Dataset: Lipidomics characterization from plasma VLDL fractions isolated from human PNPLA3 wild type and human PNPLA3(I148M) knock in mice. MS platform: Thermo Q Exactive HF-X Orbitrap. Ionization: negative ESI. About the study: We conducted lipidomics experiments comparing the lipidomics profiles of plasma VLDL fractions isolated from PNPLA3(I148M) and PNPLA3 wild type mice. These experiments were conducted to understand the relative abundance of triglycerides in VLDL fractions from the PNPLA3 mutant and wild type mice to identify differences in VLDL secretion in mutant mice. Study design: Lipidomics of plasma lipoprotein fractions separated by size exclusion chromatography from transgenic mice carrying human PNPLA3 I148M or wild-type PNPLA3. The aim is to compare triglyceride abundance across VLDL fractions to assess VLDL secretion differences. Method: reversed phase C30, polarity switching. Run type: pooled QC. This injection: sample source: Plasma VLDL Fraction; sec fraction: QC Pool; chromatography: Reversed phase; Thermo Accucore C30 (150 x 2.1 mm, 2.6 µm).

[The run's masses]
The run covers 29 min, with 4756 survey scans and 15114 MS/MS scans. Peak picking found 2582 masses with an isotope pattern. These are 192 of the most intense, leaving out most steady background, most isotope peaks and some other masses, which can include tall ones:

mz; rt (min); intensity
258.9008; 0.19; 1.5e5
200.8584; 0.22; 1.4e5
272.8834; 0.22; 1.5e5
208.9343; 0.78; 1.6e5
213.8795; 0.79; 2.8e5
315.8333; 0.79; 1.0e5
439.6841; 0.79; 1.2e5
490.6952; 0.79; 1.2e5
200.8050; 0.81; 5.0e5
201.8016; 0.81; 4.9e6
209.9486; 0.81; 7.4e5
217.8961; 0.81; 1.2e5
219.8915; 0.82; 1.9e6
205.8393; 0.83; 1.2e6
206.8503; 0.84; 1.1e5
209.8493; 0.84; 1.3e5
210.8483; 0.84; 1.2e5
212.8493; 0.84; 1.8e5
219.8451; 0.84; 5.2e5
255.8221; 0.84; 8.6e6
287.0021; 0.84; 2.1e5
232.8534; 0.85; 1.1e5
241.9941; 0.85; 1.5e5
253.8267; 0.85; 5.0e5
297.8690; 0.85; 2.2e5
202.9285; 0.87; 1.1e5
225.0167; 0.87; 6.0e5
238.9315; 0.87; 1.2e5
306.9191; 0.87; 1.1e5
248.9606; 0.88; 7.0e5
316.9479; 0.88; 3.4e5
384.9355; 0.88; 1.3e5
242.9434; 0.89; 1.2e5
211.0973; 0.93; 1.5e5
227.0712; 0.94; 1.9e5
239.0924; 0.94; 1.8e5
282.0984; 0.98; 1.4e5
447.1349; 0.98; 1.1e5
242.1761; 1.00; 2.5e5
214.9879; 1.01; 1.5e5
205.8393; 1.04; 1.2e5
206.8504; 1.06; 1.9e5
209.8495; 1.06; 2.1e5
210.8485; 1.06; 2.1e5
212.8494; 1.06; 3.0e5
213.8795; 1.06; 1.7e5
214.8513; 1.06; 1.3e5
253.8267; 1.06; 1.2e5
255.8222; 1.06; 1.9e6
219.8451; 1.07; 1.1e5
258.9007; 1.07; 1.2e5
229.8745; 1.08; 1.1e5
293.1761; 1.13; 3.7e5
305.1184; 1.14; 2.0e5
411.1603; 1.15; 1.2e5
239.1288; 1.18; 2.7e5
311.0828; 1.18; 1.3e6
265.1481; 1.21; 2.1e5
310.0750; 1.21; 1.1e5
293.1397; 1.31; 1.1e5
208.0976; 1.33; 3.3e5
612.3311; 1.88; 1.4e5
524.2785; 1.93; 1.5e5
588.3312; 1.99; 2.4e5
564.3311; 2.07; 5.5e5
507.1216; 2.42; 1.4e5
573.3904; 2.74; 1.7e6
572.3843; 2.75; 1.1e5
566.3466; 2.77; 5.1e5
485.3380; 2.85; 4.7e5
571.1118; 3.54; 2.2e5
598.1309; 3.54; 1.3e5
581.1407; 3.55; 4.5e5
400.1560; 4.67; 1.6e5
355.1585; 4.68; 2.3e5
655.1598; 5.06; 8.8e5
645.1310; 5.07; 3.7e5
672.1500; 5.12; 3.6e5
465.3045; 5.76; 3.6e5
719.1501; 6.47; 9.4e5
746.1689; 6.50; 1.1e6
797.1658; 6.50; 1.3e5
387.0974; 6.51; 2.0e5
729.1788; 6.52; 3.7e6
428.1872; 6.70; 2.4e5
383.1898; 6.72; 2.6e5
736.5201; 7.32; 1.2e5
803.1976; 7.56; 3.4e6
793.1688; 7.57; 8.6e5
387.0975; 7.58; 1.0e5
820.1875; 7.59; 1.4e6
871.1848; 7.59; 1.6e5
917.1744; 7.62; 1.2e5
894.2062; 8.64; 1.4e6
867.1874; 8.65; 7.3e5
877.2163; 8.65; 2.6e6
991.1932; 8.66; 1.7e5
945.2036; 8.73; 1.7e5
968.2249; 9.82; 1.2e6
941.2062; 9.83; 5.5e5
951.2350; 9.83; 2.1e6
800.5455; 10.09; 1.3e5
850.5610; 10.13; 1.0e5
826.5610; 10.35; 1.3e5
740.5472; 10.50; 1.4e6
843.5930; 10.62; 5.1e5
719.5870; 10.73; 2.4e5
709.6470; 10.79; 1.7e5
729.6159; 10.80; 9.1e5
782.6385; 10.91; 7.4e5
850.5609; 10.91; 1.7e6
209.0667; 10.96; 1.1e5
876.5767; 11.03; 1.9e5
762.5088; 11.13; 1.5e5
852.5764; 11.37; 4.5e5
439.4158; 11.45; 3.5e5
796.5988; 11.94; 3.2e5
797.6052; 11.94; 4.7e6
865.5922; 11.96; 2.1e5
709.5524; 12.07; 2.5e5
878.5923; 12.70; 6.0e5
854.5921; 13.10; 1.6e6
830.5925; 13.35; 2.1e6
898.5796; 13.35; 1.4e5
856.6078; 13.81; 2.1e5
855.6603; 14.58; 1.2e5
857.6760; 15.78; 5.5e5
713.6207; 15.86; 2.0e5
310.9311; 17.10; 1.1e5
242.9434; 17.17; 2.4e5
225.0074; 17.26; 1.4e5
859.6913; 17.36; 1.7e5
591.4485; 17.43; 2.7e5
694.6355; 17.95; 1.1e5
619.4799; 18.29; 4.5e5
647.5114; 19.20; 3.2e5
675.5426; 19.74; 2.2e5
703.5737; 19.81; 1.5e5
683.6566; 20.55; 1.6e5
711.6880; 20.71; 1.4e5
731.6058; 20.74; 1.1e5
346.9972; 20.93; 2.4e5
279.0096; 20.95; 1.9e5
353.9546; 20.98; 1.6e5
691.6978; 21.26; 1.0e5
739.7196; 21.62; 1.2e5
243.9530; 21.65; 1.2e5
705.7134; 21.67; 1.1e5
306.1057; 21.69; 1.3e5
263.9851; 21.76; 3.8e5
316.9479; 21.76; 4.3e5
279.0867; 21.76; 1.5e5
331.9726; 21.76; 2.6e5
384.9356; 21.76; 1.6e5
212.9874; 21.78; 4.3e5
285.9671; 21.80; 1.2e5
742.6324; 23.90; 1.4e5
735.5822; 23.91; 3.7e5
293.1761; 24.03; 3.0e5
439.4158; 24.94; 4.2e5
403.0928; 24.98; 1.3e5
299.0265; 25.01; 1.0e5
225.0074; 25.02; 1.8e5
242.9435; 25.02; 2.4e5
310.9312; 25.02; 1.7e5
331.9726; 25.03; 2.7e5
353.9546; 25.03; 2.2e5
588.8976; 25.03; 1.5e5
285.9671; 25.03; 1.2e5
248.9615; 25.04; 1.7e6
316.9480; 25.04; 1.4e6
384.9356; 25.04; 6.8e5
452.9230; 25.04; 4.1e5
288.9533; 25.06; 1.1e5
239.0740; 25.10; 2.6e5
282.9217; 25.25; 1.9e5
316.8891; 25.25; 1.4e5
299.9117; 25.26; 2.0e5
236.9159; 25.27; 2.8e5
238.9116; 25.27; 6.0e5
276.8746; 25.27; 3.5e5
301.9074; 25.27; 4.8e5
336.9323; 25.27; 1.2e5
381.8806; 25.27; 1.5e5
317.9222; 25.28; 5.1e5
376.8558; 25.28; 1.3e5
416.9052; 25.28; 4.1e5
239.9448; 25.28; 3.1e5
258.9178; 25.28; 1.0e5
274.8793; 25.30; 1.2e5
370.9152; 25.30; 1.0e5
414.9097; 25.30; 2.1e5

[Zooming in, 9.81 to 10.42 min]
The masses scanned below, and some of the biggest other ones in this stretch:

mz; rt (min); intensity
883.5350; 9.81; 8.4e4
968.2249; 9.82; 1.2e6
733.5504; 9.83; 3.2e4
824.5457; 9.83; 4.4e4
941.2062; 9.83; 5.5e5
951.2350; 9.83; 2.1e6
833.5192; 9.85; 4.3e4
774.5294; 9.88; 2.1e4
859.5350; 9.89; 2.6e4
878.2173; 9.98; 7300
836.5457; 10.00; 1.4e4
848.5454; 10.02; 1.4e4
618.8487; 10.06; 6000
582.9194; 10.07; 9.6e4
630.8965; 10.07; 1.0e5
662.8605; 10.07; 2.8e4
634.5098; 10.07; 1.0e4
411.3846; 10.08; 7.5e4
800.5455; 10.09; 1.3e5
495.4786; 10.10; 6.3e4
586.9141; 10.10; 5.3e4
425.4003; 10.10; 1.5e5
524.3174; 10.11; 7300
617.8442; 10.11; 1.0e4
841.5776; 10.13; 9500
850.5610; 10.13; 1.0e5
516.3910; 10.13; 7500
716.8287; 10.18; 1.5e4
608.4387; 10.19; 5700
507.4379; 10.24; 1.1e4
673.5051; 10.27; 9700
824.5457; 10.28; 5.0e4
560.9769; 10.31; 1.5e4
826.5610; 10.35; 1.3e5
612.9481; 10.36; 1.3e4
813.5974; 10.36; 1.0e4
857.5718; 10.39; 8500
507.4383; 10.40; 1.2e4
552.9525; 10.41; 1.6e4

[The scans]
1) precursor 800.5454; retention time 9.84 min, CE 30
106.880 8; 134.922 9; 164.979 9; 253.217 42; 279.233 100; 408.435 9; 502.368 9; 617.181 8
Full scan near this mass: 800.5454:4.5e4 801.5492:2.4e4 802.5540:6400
Likely the lipid PC 34:3 (C42H78NO8P, [M+HCOO]-). Estimated probability 0.79.
Peak assignments: 253.217 C16H29O2-; 279.233 C18H31O2-

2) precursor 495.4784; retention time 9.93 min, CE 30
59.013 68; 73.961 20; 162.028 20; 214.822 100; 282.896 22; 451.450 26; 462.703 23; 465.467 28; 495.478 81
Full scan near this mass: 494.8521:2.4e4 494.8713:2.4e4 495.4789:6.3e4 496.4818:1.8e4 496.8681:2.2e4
The ion is C32H63O3-. This scan alone may not settle the call.

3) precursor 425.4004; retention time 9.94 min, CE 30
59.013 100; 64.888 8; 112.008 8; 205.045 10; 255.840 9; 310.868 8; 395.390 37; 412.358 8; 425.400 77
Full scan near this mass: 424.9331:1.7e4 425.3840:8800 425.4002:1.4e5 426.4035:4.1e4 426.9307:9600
Best ion formula, uncertain: C27H53O3-.

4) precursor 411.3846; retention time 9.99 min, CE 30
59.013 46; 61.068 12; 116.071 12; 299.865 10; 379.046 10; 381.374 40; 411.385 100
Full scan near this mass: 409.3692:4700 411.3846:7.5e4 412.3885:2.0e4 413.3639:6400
Best ion formula, uncertain: C26H51O3-.

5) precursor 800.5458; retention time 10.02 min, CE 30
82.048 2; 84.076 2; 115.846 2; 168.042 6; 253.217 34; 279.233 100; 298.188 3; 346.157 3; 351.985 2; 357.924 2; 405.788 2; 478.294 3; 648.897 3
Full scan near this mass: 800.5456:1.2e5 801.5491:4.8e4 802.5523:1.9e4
C43H79NO10P-; most likely C42H78NO8P as [M+HCOO]-. No structure assigned. Estimated probability 0.98. Likely class: Glycerophospholipids.
Peak assignments: 168.042 C4H11NO4P-; 253.217 C16H29O2-; 279.233 C18H31O2-

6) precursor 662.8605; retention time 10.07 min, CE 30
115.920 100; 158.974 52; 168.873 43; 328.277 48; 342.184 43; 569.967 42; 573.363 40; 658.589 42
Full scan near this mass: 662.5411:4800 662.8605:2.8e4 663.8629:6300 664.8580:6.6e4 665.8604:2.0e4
Likely inorganic or metal-containing ion. Estimated probability 0.65.

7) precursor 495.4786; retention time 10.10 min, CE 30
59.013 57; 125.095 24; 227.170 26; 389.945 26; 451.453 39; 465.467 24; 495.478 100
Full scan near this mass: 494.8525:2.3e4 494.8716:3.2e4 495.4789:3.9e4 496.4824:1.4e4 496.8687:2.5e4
The ion is C32H63O3-.

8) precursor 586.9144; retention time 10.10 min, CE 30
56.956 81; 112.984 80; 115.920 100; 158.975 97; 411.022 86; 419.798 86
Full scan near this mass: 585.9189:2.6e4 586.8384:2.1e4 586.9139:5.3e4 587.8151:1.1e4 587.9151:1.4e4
Likely inorganic or metal-containing ion. Estimated probability 0.65.

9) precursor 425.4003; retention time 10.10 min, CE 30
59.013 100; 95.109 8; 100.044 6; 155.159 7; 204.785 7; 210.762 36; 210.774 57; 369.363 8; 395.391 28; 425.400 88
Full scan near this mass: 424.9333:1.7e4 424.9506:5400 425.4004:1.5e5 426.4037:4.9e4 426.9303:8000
Best ion formula, uncertain: C27H53O3-. This scan alone may not settle the call.

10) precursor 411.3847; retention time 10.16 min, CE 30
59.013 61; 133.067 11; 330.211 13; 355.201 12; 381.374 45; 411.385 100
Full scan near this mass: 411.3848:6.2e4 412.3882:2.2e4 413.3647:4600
The ion is C26H51O3-.

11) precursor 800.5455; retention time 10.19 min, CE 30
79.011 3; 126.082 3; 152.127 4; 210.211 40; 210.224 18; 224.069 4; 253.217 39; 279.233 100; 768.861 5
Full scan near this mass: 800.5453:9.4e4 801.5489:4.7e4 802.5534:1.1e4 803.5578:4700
A weak lead: PC 34:3, C42H78NO8P, [M+HCOO]-. This scan alone may not settle the call. Estimated probability 0.69.
Peak assignments: 253.217 C16H29O2-; 279.233 C18H31O2-

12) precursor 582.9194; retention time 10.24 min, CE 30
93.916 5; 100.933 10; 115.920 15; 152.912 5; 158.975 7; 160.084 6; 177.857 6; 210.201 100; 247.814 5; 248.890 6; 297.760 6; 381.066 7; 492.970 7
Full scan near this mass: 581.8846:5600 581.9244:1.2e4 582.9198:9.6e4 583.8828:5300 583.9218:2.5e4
Likely inorganic or metal-containing ion. Estimated probability 0.65.

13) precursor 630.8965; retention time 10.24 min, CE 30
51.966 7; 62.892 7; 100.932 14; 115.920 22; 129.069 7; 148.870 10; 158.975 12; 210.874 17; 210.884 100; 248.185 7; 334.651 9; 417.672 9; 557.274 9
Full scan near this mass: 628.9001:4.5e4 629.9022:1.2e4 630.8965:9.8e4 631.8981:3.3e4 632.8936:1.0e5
Likely inorganic or metal-containing ion. Estimated probability 0.65.

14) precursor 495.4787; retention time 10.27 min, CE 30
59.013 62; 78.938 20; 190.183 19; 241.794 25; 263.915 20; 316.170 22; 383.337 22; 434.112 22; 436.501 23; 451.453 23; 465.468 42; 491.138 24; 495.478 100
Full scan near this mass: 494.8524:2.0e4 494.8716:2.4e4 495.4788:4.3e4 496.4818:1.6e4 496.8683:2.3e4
The ion is C32H63O3-. This scan alone may not settle the call.

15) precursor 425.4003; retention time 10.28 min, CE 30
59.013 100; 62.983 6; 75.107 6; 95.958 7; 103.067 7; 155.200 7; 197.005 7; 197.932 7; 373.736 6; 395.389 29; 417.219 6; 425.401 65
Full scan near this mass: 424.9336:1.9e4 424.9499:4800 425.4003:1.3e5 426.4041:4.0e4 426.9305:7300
The ion is C27H53O3-. This scan alone may not settle the call.

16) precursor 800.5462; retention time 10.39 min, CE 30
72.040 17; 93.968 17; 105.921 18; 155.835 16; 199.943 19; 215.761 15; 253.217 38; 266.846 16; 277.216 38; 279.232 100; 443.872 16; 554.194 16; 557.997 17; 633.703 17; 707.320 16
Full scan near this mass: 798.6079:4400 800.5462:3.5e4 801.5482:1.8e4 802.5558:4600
Best ion formula, uncertain: C43H79NO10P-. Some main peaks are unassigned, so the spectrum may be mixed.

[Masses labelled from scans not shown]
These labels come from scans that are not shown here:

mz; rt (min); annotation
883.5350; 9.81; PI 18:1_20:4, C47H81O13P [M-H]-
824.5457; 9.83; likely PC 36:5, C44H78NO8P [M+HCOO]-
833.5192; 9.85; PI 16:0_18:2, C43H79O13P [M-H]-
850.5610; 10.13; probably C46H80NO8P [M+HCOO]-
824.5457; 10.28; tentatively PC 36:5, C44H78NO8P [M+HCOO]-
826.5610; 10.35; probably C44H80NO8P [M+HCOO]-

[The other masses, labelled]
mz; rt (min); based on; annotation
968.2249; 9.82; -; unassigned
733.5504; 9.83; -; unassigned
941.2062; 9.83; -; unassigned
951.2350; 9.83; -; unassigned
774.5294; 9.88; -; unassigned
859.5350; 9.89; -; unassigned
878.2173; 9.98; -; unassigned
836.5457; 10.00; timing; probably [M-H+CH3COONa]- of the molecule that gives 800.5455 (likely PC 34:3)
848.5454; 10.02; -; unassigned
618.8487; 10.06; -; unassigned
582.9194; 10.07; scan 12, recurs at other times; probably an inorganic or metal-containing ion (perhaps background, or a peak's tail)
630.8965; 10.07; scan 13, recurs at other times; probably an inorganic or metal-containing ion (perhaps background, or a peak's tail)
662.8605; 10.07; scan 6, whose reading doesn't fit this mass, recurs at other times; unassigned (perhaps background, or a peak's tail)
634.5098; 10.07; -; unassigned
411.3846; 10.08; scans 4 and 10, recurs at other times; tentatively C26H51O3- (perhaps background, or a peak's tail)
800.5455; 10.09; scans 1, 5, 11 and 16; likely PC 34:3, C42H78NO8P [M+HCOO]-
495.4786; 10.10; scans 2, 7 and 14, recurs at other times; probably C32H63O3- (perhaps background, or a peak's tail)
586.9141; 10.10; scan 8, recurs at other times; probably an inorganic or metal-containing ion (perhaps background, or a peak's tail)
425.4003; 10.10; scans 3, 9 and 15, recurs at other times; tentatively C27H53O3- (perhaps background, or a peak's tail)
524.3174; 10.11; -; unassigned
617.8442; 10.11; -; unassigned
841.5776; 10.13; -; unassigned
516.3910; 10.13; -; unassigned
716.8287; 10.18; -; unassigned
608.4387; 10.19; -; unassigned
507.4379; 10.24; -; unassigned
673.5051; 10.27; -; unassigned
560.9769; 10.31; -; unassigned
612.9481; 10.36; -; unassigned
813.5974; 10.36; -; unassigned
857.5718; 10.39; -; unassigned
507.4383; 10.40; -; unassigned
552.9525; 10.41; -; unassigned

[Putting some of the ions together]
- At 10.09 min, 2 masses probably come from one molecule, likely PC 34:3 (C42H78NO8P): 800.5455 [M+HCOO]- and 836.5457 [M-H+CH3COONa]-.